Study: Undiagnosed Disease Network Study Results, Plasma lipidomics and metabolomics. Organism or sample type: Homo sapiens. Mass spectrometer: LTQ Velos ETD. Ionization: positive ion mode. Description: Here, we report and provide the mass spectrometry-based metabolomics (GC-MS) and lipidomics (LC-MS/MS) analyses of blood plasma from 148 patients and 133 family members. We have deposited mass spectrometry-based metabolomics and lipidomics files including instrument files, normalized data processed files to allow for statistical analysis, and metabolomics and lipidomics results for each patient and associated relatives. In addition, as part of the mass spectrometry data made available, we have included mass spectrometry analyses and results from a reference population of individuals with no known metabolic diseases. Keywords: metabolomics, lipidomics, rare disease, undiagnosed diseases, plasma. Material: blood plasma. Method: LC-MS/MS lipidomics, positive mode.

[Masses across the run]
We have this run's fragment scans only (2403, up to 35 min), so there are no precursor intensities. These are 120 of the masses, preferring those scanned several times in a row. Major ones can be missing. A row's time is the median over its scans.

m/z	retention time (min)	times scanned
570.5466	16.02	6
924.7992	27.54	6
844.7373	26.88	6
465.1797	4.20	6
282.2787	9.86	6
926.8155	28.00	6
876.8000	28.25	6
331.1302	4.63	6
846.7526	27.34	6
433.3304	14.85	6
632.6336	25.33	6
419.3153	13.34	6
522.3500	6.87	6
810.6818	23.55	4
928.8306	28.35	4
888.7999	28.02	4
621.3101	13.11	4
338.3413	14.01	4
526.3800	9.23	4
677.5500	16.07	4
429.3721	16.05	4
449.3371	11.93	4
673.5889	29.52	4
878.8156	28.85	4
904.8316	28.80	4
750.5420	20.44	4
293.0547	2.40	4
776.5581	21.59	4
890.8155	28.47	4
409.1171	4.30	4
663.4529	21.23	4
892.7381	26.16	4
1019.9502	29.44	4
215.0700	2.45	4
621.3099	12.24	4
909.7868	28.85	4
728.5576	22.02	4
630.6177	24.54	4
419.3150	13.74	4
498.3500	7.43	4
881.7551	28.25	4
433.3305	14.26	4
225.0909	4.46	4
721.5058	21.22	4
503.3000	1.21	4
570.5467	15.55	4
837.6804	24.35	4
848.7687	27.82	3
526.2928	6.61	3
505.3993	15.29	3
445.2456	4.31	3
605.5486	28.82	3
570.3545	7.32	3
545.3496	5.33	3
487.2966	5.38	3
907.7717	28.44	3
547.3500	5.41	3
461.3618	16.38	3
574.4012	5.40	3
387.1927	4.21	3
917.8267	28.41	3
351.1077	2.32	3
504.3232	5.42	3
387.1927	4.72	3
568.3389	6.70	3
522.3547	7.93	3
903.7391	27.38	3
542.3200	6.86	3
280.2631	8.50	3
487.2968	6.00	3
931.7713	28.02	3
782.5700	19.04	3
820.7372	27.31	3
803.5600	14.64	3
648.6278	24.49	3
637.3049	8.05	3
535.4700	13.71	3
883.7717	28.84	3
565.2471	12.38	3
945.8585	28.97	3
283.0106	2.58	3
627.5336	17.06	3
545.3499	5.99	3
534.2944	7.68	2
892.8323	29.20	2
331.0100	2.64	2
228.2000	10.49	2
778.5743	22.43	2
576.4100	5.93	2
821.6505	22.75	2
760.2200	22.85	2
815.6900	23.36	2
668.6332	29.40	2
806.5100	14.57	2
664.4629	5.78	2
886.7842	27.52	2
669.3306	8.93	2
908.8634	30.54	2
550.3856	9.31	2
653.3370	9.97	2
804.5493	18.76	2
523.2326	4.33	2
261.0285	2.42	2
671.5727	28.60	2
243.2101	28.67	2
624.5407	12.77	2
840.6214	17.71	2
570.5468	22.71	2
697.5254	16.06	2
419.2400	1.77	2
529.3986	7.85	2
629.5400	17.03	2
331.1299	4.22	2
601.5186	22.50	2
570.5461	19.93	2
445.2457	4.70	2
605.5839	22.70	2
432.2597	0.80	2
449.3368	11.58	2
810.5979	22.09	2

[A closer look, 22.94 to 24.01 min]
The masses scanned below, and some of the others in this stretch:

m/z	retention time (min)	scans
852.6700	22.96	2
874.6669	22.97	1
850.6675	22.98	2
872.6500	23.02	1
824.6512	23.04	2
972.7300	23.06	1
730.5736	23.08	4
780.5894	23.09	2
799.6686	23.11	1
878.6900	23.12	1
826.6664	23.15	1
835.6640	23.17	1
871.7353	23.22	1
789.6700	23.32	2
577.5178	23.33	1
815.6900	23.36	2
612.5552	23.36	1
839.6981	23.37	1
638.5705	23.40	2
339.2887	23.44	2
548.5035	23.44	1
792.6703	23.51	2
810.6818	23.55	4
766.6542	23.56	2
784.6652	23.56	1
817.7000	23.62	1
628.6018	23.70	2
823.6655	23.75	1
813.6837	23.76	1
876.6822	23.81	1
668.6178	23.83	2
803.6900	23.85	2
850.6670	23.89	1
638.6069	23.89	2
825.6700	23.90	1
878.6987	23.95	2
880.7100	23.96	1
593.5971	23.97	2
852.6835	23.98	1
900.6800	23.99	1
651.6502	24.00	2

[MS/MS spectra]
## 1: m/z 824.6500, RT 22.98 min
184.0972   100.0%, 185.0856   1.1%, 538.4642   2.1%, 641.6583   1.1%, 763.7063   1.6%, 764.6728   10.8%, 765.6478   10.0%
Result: Probably PC O-40:4, C48H90NO7P, as [M+H]+. This scan alone may not settle the call.
Fragment ions: 184.0972 = C9H14NO3+

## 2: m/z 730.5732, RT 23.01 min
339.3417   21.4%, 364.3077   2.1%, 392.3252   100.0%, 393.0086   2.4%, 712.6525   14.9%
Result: Ion formula probably C41H81NO7P+. This scan alone may not settle the call.

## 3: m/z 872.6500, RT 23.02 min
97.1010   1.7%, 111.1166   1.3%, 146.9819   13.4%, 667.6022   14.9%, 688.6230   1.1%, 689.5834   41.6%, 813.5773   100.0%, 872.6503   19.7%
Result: Ion C50H92NNaO7P+, likely [M+Na]+ of C50H92NO7P; structure open. Class: Glycerophospholipids.
Fragment ions: 146.9819 = C2H5NaO4P+; 813.5773 = C47H83NaO7P+ (loss of C3H9N); 872.6503 = C50H92NNaO7P+ (precursor)

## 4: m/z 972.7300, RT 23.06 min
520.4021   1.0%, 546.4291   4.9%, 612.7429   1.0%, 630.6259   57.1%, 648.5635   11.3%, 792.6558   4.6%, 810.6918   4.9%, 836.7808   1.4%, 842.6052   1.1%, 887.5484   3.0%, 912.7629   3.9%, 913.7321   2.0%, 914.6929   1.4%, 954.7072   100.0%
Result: Ion formula probably C54H102NO13+. This scan alone may not settle the call.

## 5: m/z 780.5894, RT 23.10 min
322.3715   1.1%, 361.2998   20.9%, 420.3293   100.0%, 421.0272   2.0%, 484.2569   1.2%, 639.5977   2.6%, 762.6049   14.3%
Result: Ion formula probably C45H83NO7P+. This scan alone may not settle the call.

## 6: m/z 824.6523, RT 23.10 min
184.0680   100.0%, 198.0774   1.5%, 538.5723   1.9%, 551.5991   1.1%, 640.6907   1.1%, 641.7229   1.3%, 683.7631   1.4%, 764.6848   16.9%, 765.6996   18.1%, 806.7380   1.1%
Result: Ion formula probably C48H91NO7P+. This scan alone may not settle the call. Much of the strong signal is not assigned to this ion.

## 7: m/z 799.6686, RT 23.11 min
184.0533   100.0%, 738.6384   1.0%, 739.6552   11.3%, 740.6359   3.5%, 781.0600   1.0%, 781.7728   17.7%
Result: Ion formula probably C46H92N2O6P+. This scan alone may not settle the call.

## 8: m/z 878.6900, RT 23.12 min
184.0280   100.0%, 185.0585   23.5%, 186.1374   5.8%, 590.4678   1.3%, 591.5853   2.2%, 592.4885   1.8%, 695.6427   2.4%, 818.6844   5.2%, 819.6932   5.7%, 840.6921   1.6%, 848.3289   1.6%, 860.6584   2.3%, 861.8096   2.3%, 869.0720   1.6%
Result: Ion formula probably C52H95NO7P+. The selected precursor is its M+2 isotope peak.

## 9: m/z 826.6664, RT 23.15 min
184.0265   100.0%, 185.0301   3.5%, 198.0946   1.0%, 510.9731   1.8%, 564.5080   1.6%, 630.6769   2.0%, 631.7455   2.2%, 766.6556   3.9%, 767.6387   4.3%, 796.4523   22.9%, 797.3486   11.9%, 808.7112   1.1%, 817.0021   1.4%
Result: Ion formula probably C48H93NO7P+. This scan alone may not settle the call. Much of the strong signal is not assigned to this ion.

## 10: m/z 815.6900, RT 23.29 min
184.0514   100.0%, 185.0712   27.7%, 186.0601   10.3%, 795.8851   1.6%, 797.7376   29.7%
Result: Tentatively the lipid SM 42:2;O2 (C47H93N2O6P, [M+H]+). The selected precursor is its M+2 isotope peak.

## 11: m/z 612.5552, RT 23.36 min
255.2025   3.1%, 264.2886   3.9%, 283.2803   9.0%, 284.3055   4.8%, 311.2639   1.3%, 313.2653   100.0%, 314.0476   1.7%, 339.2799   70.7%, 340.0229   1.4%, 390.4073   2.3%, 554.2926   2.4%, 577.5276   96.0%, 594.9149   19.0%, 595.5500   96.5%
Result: Composition C37H74NO5+; not identified further.

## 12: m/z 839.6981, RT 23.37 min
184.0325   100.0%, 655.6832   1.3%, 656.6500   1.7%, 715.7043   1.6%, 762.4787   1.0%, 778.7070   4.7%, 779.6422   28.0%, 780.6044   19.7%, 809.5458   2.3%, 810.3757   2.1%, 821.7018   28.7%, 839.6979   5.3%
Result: Ion formula probably C49H96N2O6P+. This scan alone may not settle the call.

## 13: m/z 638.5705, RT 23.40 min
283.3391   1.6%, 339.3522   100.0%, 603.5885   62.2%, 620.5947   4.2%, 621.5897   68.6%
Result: Ion formula probably C39H76NO5+. This scan alone may not settle the call. Much of the strong signal is not assigned to this ion.

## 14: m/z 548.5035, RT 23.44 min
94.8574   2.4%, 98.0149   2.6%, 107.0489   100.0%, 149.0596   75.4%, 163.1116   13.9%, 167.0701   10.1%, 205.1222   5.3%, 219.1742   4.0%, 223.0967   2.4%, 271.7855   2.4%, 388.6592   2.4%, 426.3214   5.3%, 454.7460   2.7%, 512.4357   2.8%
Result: Likely Irganox 1076, CCCCCCCCCCCCCCCCCCOC(=O)CCc1cc(C(C)(C)C)c(O)c(C(C)(C)C)c1 or a close isomer (C35H62O3, [M+NH4]+). Class: Fatty Acyls.
Fragment ions: 107.0489 = C7H7O+; 149.0596 = C9H9O2+; 163.1116 = C11H15O+; 167.0701 = C9H11O3+; 205.1222 = C13H17O2+

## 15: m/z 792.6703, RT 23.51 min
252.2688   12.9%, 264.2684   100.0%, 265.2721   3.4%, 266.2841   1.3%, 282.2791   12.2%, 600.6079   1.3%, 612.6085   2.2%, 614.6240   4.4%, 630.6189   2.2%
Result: Probably HexCer 42:2;O2, C48H91NO8, as [M+H-H2O]+.
Fragment ions: 252.2688 = C17H34N+; 264.2684 = C18H34N+; 282.2791 = C18H36NO+; 614.6240 = C42H80NO+

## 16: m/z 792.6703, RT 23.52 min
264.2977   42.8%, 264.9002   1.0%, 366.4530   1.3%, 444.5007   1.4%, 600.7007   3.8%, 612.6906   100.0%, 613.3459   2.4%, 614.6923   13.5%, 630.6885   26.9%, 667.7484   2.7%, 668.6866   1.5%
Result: Composition C48H90NO7+; not identified further. This scan alone may not settle the call. Much of the strong signal is not assigned to this ion.

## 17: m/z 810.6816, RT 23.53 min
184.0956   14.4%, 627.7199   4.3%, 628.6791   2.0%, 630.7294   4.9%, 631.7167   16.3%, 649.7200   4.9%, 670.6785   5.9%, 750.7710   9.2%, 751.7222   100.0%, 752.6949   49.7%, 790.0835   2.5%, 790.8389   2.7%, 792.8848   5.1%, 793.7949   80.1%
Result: Ion formula probably C48H92NO8+. This scan alone may not settle the call. Much of the strong signal is not assigned to this ion.

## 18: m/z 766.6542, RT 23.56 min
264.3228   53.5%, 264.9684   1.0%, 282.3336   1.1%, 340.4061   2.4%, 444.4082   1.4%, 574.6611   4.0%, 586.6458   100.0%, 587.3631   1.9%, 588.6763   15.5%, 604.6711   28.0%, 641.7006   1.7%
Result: Composition C46H88NO7+; not identified further. This scan alone may not settle the call.

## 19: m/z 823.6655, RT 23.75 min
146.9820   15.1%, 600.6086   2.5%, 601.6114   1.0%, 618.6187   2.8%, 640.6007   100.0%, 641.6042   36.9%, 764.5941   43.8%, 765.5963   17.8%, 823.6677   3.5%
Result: Ion C46H93N2NaO6P+, likely [M+Na]+ of C46H93N2O6P; structure open. Class: Sphingolipids.
Fragment ions: 146.9820 = C2H5NaO4P+; 764.5941 = C43H84NNaO6P+ (loss of C3H9N); 823.6677 = C46H93N2NaO6P+ (precursor)

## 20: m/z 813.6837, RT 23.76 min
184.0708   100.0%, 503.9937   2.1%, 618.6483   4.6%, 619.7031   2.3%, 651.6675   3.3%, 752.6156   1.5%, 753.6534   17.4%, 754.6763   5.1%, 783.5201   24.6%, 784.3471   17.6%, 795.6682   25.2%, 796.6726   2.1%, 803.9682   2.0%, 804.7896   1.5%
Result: Composition C47H94N2O6P+; not identified further.

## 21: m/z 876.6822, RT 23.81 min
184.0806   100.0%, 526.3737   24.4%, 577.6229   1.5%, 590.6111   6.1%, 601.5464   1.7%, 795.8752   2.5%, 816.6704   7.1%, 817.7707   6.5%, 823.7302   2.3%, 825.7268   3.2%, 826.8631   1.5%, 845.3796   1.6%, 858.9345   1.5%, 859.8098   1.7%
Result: Ion formula probably C50H96NNaO7P+. This ion alone may not settle the call.

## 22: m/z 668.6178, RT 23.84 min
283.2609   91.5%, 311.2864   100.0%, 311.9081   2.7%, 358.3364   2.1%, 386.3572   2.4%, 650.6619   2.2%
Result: Composition C41H82NO5+; not identified further. This scan alone may not settle the call.

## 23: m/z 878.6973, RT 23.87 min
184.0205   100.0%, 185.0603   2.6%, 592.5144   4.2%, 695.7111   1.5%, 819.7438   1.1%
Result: Ion formula probably C52H97NO7P+. This scan alone may not settle the call. Much of the strong signal is not assigned to this ion.

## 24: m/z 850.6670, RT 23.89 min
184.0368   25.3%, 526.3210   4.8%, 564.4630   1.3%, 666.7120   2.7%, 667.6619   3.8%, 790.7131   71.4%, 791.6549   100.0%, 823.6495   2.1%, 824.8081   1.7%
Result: Tentatively the lipid PC 42:3 (C50H94NO8P, [M+H-H2O]+).
Fragment ions: 184.0368 = C4H11NO5P+; 791.6549 = C48H90NO5P+•

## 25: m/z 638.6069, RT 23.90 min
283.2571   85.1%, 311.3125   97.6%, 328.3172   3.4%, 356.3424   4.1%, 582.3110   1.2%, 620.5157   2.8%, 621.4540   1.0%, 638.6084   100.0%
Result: Ion formula probably C40H80NO4+. Much of the strong signal is not assigned to this ion.

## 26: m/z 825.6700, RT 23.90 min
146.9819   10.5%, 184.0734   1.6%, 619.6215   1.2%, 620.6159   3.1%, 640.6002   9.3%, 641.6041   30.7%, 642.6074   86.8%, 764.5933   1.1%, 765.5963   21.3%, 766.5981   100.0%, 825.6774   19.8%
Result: Tentatively the lipid SM 41:1;O2 (C46H93N2O6P, [M+Na]+). The selected precursor is its M+2 isotope peak.

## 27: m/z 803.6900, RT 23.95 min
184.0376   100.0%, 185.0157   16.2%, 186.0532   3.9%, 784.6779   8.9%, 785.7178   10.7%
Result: Tentatively the lipid SM 41:1;O2 (C46H93N2O6P, [M+H]+). The selected precursor is its M+2 isotope peak.

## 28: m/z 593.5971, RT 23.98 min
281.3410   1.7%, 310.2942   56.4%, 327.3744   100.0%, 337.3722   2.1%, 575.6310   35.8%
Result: Ion formula probably C38H77N2O2+.
Fragment ions: 327.3744 = C21H47N2+

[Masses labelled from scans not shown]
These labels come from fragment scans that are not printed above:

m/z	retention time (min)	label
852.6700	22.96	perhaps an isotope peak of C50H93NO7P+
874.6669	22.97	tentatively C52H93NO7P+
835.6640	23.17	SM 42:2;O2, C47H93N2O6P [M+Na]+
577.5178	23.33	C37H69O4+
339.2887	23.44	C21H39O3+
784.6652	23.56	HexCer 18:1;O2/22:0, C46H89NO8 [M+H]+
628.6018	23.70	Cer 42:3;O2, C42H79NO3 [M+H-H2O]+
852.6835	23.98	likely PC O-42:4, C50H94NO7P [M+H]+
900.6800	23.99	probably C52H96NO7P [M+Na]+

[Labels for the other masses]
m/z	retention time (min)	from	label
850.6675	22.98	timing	probably [M+H]+ of the molecule that gives 872.6500 (C50H92NO7P)
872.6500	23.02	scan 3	probably C50H92NO7P [M+Na]+
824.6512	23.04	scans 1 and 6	likely PC O-40:4, C48H90NO7P [M+H]+
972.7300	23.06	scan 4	tentatively C54H102NO13+
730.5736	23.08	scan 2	tentatively C41H81NO7P+
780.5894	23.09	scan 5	tentatively C45H83NO7P+
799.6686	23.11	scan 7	tentatively C46H92N2O6P+
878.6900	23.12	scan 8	perhaps an isotope peak of C52H95NO7P+
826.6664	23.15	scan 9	tentatively C48H93NO7P+ (the spectrum may be mixed)
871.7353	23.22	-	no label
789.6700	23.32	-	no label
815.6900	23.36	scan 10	perhaps an isotope peak of C47H94N2O6P+
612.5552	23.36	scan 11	probably C37H74NO5+
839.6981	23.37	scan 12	tentatively C49H96N2O6P+
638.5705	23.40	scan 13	tentatively C39H76NO5+ (the spectrum may be mixed)
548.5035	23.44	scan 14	likely Irganox 1076 or an isomer, C35H62O3 [M+NH4]+, usually a lab contaminant
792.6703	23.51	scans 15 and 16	likely HexCer 42:2;O2, C48H91NO8 [M+H-H2O]+
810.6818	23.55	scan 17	tentatively C48H92NO8+ (the spectrum may be mixed)
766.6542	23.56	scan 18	probably C46H88NO7+
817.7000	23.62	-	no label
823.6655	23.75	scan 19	probably C46H93N2O6P [M+Na]+
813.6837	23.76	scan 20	probably C47H94N2O6P+
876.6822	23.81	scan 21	tentatively C50H96NNaO7P+
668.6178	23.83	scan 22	probably C41H82NO5+
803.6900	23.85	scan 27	perhaps an isotope peak of C46H94N2O6P+
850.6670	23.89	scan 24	tentatively PC 42:3, C50H94NO8P [M+H-H2O]+
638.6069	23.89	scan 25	tentatively C40H80NO4+ (the spectrum may be mixed)
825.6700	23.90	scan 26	perhaps an isotope peak of C46H93N2NaO6P+
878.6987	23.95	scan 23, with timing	probably [M+H]+ of the molecule that gives 900.6800 (C52H96NO7P)
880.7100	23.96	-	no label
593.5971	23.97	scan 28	tentatively C38H77N2O2+
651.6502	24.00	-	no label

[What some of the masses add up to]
- At 23.02 min, 2 masses probably come from one molecule, C50H92NO7P: 872.6500 [M+Na]+ and 850.6675 [M+H]+.
- At 23.99 min, 2 masses probably come from one molecule, C52H96NO7P: 900.6800 [M+Na]+ and 878.6987 [M+H]+.